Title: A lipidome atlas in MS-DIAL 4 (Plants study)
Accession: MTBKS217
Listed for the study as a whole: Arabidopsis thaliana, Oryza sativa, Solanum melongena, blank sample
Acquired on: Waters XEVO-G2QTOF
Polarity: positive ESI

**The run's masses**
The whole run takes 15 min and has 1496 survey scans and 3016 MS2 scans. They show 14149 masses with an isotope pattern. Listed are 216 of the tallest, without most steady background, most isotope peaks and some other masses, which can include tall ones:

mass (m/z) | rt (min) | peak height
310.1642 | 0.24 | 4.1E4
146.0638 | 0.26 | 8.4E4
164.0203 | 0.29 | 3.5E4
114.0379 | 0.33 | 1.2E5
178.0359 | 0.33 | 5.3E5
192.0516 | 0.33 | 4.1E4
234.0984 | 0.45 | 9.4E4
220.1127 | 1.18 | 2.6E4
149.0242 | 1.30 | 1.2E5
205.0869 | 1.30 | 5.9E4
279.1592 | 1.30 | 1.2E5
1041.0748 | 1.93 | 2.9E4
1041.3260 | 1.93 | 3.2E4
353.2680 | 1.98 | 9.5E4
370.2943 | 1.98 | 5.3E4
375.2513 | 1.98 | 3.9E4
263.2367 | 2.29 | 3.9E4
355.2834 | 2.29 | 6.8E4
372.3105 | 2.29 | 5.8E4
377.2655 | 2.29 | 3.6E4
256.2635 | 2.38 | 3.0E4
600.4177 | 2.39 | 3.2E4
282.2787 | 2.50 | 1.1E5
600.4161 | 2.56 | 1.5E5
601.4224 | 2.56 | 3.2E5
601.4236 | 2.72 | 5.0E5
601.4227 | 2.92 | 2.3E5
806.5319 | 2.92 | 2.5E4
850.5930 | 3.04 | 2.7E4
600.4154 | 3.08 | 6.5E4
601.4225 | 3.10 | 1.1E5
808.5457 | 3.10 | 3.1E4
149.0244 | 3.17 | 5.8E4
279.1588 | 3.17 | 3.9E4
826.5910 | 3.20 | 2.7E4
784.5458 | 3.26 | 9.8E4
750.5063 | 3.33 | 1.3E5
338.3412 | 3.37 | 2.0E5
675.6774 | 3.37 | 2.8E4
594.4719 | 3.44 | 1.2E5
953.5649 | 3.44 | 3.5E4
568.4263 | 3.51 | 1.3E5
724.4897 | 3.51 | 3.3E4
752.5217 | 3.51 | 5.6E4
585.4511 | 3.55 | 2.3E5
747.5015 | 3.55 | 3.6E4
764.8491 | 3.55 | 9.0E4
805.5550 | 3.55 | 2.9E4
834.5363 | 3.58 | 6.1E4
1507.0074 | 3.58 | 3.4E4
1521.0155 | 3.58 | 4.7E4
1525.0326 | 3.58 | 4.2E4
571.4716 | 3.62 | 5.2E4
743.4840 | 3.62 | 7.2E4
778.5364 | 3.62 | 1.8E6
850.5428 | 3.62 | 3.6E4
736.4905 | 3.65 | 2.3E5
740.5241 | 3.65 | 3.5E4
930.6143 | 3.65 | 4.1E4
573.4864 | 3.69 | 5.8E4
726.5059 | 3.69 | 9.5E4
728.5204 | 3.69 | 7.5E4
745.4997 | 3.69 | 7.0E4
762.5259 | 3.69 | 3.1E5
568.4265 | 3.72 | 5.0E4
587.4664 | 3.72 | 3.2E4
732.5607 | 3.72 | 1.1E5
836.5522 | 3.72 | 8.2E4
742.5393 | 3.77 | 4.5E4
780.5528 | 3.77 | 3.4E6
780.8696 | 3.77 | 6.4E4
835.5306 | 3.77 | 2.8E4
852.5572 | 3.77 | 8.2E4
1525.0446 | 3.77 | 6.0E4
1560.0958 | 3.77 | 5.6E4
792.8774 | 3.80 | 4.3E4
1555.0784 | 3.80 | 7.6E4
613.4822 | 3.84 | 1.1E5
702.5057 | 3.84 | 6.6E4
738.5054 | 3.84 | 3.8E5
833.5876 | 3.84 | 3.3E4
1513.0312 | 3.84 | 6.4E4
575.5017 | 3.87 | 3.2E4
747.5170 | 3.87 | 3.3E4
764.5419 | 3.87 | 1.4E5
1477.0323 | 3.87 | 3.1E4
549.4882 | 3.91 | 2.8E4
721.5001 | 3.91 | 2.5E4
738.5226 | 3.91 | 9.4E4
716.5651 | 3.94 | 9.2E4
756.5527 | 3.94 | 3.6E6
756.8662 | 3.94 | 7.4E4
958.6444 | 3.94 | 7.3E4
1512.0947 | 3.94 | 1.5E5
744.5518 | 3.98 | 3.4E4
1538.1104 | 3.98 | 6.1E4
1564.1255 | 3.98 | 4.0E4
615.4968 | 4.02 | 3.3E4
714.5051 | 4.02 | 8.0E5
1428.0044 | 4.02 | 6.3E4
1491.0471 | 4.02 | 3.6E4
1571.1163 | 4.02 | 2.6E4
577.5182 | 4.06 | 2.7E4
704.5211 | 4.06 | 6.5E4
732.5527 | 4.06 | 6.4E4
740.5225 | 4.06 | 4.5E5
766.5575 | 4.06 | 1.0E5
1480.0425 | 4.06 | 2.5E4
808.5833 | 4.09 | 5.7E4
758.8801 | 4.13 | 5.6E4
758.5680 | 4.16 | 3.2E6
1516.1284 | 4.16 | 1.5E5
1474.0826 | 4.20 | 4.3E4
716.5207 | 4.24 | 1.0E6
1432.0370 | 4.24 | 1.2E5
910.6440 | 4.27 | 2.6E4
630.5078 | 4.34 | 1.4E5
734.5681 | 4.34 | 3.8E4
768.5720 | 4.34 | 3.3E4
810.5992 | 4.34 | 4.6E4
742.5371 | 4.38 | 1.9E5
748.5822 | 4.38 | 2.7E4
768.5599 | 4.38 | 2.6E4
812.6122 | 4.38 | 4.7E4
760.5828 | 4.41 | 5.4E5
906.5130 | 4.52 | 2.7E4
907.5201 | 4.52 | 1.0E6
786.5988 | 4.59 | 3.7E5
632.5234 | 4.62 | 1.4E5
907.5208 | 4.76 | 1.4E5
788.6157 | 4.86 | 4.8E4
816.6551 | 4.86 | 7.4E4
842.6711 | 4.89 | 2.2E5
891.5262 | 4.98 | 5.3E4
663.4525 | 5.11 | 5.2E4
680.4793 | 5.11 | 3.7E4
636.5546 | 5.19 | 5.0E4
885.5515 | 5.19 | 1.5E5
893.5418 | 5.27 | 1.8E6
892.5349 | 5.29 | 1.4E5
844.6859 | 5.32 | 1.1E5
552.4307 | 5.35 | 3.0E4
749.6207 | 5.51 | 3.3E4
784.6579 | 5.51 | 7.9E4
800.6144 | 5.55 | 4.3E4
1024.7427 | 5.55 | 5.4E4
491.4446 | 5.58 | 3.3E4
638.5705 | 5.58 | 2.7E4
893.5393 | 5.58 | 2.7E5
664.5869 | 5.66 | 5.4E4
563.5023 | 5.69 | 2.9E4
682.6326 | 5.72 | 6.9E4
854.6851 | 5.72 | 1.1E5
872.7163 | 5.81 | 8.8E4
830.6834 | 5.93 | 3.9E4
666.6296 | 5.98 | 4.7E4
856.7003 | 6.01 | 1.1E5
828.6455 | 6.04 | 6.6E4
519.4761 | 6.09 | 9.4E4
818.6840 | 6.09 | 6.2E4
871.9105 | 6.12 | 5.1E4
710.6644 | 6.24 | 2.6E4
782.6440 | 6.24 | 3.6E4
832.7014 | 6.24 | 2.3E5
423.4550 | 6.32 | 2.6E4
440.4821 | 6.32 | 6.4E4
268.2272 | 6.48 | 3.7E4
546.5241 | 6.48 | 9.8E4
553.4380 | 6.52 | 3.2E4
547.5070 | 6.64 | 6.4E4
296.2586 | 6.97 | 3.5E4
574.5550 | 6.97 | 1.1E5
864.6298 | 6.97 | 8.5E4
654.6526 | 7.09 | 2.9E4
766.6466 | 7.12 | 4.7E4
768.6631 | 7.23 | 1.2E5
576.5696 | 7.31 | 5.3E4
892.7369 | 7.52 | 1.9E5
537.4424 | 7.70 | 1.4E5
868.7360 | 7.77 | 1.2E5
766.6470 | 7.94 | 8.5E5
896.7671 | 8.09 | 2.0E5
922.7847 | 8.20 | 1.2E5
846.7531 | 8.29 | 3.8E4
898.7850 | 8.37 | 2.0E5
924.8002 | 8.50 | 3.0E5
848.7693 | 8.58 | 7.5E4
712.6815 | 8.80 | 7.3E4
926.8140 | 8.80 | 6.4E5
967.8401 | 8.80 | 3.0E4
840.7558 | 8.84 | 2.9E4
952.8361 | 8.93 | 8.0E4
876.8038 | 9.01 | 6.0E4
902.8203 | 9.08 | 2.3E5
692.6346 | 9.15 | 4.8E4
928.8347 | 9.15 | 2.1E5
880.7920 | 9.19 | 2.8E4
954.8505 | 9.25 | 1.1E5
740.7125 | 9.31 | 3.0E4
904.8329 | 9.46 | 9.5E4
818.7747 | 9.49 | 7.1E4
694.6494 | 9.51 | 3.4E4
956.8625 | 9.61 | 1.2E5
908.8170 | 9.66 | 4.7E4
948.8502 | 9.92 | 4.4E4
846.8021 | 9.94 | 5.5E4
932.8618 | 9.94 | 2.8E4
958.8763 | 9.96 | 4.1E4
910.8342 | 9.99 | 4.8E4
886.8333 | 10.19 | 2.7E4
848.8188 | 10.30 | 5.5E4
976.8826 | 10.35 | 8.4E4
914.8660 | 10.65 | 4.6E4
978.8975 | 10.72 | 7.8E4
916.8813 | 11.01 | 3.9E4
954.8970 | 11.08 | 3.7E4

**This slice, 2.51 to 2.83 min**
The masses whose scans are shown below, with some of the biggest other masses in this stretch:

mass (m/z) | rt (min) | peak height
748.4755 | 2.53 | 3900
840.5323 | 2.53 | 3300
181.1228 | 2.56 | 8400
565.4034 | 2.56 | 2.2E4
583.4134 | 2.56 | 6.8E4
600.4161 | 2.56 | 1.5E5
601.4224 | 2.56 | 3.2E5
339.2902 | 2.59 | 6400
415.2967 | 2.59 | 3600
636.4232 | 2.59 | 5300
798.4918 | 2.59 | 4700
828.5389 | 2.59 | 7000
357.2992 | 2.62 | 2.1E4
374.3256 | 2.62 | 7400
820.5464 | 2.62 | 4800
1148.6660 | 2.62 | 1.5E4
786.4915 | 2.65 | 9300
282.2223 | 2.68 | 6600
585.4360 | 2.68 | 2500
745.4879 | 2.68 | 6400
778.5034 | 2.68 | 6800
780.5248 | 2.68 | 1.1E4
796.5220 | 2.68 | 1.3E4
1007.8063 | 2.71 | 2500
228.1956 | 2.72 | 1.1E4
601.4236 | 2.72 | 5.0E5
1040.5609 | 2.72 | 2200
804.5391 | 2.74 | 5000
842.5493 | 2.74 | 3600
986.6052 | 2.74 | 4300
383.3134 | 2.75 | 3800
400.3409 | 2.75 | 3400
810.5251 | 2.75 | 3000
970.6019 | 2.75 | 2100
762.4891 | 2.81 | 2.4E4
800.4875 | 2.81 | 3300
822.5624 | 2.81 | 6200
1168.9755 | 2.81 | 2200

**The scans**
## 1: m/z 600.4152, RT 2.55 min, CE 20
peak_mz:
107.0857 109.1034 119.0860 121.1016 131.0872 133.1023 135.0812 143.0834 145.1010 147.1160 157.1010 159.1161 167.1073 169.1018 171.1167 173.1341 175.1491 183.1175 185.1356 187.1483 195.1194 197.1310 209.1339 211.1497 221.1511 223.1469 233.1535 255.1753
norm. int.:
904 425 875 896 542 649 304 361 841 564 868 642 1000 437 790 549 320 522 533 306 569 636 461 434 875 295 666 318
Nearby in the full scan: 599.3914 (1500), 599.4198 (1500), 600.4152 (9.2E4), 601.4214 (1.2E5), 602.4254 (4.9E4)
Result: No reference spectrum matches. No confident formula. Fragments with one fitting formula: 173.1341 C13H17+, 169.1018 C13H13+, 133.1023 C10H13+, 131.0872 C10H11+, 119.0860 C9H11+, 107.0857 C8H11+.

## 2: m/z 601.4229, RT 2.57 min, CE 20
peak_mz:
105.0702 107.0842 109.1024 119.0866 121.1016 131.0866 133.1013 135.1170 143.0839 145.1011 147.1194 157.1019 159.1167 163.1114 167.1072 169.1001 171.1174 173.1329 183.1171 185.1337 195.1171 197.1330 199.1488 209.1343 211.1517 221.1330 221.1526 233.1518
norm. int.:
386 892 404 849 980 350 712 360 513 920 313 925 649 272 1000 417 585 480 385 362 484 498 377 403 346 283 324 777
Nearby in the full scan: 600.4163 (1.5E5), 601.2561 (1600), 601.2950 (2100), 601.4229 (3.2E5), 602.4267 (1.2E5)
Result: The ion is C40H57O4+. (p = 1.00). Class: Prenol lipids.
Peak formulas, by exact mass:
105.0702 C8H9+
109.1024 C8H13+
119.0866 C9H11+
131.0866 C10H11+
133.1013 C10H13+
145.1011 C11H13+
157.1019 C12H13+
159.1167 C12H15+
163.1114 C11H15O+
167.1072 C10H15O2+
171.1174 C13H15+
173.1329 C13H17+
183.1171 C14H15+
185.1337 C14H17+
195.1171 C15H15+
197.1330 C15H17+
199.1488 C15H19+
209.1343 C16H17+
221.1330 C17H17+

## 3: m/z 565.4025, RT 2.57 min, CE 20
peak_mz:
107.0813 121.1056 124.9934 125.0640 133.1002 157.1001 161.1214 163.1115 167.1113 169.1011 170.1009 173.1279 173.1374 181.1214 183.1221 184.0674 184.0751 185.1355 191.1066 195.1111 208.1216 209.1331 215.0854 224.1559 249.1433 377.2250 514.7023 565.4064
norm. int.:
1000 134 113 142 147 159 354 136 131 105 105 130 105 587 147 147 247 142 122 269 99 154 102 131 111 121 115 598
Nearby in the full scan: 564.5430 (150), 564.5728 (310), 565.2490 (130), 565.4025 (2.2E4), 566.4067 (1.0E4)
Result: Best ion formula, uncertain: C40H53O2+. This ion alone may not settle the call. Some main peaks are unassigned, so the spectrum may be mixed.

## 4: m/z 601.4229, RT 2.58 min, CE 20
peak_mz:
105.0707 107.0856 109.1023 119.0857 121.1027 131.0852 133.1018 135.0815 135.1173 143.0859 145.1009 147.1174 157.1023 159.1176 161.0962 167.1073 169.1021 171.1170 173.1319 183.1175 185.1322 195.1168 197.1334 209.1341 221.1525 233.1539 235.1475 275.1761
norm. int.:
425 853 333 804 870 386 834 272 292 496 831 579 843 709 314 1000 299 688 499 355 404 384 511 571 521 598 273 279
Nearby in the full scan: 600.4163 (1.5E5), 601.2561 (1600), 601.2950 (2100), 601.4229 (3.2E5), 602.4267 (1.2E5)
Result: The ion is C40H57O4+. (p = 1.00). Class: Prenol lipids.
Peak formulas, by exact mass:
105.0707 C8H9+
107.0856 C8H11+
109.1023 C8H13+
119.0857 C9H11+
131.0852 C10H11+
133.1018 C10H13+
135.0815 C9H11O+
143.0859 C11H11+
145.1009 C11H13+
147.1174 C11H15+
157.1023 C12H13+
159.1176 C12H15+
161.0962 C11H13O+
167.1073 C10H15O2+
169.1021 C13H13+
171.1170 C13H15+
183.1175 C14H15+
185.1322 C14H17+
195.1168 C15H15+
197.1334 C15H17+
209.1341 C16H17+
233.1539 C15H21O2+
235.1475 C18H19+

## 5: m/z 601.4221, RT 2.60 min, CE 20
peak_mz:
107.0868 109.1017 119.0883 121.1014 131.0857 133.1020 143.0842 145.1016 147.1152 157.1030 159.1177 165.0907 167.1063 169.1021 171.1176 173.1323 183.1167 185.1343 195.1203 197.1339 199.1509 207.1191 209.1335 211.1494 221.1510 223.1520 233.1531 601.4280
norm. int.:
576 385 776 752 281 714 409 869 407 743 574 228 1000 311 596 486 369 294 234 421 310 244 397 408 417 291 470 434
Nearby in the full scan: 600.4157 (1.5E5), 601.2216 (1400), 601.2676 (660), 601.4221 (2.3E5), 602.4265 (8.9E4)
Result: The ion is C40H57O4+. (p = 1.00). Class: Prenol lipids.
Peak formulas, by exact mass:
107.0868 C8H11+
109.1017 C8H13+
131.0857 C10H11+
133.1020 C10H13+
145.1016 C11H13+
159.1177 C12H15+
165.0907 C10H13O2+
167.1063 C10H15O2+
169.1021 C13H13+
171.1176 C13H15+
173.1323 C13H17+
183.1167 C14H15+
185.1343 C14H17+
197.1339 C15H17+
207.1191 C16H15+
209.1335 C16H17+
211.1494 C16H19+
233.1531 C15H21O2+
601.4280 C40H57O4+ precursor

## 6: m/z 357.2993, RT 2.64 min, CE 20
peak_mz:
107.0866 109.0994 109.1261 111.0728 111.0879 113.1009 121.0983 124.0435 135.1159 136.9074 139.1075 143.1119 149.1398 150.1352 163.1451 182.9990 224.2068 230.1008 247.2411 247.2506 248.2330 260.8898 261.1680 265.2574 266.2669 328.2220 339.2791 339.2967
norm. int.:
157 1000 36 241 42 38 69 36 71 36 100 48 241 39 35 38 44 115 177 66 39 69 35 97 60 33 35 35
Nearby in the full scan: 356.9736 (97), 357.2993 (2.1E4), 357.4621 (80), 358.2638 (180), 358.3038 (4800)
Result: Best ion formula, uncertain: C21H41O4+. Some main peaks are unassigned, so the spectrum may be mixed.

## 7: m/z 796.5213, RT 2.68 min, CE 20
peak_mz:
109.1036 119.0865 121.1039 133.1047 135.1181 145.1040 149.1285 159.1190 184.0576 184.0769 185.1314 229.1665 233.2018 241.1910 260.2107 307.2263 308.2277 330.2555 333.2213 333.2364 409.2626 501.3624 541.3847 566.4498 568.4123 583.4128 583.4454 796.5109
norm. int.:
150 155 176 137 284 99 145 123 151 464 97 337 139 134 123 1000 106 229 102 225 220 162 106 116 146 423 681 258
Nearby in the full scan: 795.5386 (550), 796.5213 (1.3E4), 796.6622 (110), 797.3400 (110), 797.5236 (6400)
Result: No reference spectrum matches. No confident formula. Fragments with one fitting formula: 149.1285 C6H17N2O2+, 119.0865 C9H11+.

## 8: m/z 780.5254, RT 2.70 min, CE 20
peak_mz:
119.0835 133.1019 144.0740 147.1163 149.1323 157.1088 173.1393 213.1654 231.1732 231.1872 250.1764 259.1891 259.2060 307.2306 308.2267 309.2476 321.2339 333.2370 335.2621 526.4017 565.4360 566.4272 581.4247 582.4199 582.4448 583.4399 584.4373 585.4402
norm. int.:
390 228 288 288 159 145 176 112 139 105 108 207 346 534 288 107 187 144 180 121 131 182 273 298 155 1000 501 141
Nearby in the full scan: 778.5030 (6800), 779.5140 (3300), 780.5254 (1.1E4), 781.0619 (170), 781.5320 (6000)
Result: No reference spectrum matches. No confident formula. Fragments with one fitting formula: 173.1393 C7H17N4O+, 133.1019 C10H13+.

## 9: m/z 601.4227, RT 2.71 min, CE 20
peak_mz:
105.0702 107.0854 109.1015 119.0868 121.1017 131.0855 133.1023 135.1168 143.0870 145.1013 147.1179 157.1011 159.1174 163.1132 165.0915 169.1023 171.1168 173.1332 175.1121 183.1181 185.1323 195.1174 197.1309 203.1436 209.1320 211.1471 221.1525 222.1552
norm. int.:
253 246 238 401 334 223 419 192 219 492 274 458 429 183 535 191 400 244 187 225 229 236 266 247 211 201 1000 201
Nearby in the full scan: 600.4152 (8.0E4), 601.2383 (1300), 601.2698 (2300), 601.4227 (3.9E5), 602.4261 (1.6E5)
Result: The ion is C40H57O4+. (p = 0.99). Class: Prenol lipids.
Peak formulas, by exact mass:
105.0702 C8H9+
107.0854 C8H11+
109.1015 C8H13+
119.0868 C9H11+
131.0855 C10H11+
133.1023 C10H13+
143.0870 C11H11+
145.1013 C11H13+
147.1179 C11H15+
157.1011 C12H13+
159.1174 C12H15+
163.1132 C11H15O+
165.0915 C10H13O2+
169.1023 C13H13+
171.1168 C13H15+
173.1332 C13H17+
175.1121 C12H15O+
183.1181 C14H15+
185.1323 C14H17+
195.1174 C15H15+
203.1436 C14H19O+
209.1320 C16H17+

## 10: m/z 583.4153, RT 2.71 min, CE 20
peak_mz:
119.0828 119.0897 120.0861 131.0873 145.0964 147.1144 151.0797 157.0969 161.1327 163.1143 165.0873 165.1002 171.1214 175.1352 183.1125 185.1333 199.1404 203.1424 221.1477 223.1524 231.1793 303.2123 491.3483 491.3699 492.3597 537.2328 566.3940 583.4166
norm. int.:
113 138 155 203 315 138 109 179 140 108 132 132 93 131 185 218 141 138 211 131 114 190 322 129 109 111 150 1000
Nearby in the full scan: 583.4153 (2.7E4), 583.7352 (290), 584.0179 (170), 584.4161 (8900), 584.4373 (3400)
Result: Best ion formula, uncertain: C40H55O3+. This scan alone may not settle the call. Some main peaks are unassigned, so the spectrum may be mixed.

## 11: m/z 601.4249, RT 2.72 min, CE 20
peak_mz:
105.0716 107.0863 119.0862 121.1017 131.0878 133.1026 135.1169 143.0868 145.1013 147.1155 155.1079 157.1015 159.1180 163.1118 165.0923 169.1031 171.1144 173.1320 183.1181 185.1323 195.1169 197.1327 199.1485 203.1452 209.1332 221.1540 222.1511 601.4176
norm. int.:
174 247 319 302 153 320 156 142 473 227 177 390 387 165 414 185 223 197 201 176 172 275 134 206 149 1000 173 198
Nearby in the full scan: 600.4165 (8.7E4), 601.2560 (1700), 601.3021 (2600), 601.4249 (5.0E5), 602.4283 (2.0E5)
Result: The ion is C40H57O4+. (p = 1.00). Class: Prenol lipids.
Peak formulas, by exact mass:
107.0863 C8H11+
119.0862 C9H11+
133.1026 C10H13+
143.0868 C11H11+
145.1013 C11H13+
155.1079 C9H15O2+
157.1015 C12H13+
159.1180 C12H15+
163.1118 C11H15O+
165.0923 C10H13O2+
169.1031 C13H13+
173.1320 C13H17+
183.1181 C14H15+
185.1323 C14H17+
195.1169 C15H15+
197.1327 C15H17+
199.1485 C15H19+
203.1452 C14H19O+
209.1332 C16H17+
221.1540 C14H21O2+

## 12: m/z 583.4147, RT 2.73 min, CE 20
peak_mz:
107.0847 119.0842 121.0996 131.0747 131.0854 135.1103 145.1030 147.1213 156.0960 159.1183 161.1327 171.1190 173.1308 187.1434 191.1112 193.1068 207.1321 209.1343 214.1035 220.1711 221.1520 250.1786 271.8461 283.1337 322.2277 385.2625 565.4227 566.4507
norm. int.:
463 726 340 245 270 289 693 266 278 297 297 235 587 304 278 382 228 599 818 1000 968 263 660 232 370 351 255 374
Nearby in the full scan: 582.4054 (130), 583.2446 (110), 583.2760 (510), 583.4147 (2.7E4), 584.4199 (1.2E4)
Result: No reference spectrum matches. No confident formula. Fragments with one fitting formula: 161.1327 C12H17+, 159.1183 C12H15+, 131.0854 C10H11+.

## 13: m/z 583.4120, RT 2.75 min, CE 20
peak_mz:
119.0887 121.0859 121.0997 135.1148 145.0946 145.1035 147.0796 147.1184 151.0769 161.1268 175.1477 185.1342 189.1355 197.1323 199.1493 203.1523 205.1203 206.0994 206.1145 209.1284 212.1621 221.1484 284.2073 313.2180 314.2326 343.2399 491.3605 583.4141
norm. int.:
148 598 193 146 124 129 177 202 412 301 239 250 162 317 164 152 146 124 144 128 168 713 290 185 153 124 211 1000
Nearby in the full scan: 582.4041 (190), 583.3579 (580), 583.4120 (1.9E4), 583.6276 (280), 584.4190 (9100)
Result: Best ion formula, uncertain: C40H55O3+. This scan alone may not settle the call.

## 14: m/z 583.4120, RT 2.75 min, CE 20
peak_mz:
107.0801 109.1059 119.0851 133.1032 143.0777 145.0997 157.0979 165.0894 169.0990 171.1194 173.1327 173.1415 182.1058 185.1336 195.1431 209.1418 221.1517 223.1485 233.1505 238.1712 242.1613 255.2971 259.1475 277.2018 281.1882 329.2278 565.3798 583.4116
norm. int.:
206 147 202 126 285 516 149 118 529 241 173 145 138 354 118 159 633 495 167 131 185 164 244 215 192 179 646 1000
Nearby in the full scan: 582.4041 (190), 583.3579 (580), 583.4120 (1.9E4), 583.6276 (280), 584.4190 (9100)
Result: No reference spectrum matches. No confident formula. Fragments with one fitting formula: 173.1327 C13H17+.

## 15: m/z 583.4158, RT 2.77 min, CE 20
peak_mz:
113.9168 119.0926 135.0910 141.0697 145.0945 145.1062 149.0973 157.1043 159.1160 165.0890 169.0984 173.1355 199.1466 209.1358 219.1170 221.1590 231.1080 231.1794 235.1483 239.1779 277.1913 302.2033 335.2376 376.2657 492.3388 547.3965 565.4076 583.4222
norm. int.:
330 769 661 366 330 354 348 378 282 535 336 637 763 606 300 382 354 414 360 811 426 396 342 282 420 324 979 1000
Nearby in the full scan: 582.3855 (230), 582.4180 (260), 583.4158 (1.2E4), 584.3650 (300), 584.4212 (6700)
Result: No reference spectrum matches. No confident formula. Losses from the precursor: H2O to 565.4076, 2 H2O to 547.3965. Fragments with one fitting formula: 149.0973 C10H13O+.

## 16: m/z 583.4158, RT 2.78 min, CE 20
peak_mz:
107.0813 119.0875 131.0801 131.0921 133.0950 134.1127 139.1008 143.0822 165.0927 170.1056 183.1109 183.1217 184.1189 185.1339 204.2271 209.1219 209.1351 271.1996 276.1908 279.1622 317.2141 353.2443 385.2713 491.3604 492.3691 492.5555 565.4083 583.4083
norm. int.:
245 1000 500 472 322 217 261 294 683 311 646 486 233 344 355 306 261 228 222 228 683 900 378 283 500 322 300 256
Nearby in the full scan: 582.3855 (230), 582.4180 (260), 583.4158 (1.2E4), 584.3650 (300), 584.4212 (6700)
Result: Best ion formula, uncertain: C40H55O3+. This scan alone may not settle the call. Some main peaks are unassigned, so the spectrum may be mixed.

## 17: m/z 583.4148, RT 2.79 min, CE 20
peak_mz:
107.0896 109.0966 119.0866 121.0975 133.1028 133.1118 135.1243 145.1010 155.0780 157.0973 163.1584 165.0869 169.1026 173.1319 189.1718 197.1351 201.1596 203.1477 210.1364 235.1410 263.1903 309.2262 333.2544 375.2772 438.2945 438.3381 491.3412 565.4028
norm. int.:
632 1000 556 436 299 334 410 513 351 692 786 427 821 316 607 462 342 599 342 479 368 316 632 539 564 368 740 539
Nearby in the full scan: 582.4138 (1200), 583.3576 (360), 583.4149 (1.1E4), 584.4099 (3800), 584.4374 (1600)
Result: Best ion formula, uncertain: C40H55O3+. This scan alone may not settle the call. Some main peaks are unassigned, so the spectrum may be mixed.

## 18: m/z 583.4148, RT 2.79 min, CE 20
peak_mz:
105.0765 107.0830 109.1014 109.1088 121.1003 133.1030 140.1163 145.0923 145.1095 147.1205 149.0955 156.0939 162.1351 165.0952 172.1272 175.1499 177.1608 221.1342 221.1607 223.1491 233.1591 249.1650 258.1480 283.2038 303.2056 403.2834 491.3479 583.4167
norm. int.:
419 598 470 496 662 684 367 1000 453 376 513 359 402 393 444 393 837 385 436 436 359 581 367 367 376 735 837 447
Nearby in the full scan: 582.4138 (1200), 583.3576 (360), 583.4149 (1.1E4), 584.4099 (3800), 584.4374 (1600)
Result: The ion is C40H55O3+. This ion alone may not settle the call. Some main peaks are unassigned, so the spectrum may be mixed.

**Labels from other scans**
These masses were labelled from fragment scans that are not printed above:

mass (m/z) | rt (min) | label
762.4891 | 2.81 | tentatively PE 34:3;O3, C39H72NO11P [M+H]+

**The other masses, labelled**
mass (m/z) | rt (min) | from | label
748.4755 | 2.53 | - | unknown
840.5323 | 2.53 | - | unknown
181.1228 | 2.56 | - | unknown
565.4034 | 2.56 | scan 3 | tentatively C40H53O2+ (the spectrum may be mixed)
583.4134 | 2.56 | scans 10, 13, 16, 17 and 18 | tentatively C40H55O3+ (the spectrum may be mixed)
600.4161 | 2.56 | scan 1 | unknown
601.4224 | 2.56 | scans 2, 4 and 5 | C40H57O4+
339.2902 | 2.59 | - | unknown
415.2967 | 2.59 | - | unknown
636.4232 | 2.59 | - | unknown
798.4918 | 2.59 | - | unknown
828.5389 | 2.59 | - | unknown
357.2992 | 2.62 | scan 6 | tentatively C21H41O4+ (the spectrum may be mixed)
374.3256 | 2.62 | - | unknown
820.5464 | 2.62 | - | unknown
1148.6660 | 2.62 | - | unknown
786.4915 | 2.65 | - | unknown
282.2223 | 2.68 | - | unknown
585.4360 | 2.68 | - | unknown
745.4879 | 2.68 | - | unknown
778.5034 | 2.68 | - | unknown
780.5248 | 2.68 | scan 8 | unknown
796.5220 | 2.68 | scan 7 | unknown
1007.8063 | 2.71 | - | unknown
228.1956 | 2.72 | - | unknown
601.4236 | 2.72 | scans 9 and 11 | C40H57O4+
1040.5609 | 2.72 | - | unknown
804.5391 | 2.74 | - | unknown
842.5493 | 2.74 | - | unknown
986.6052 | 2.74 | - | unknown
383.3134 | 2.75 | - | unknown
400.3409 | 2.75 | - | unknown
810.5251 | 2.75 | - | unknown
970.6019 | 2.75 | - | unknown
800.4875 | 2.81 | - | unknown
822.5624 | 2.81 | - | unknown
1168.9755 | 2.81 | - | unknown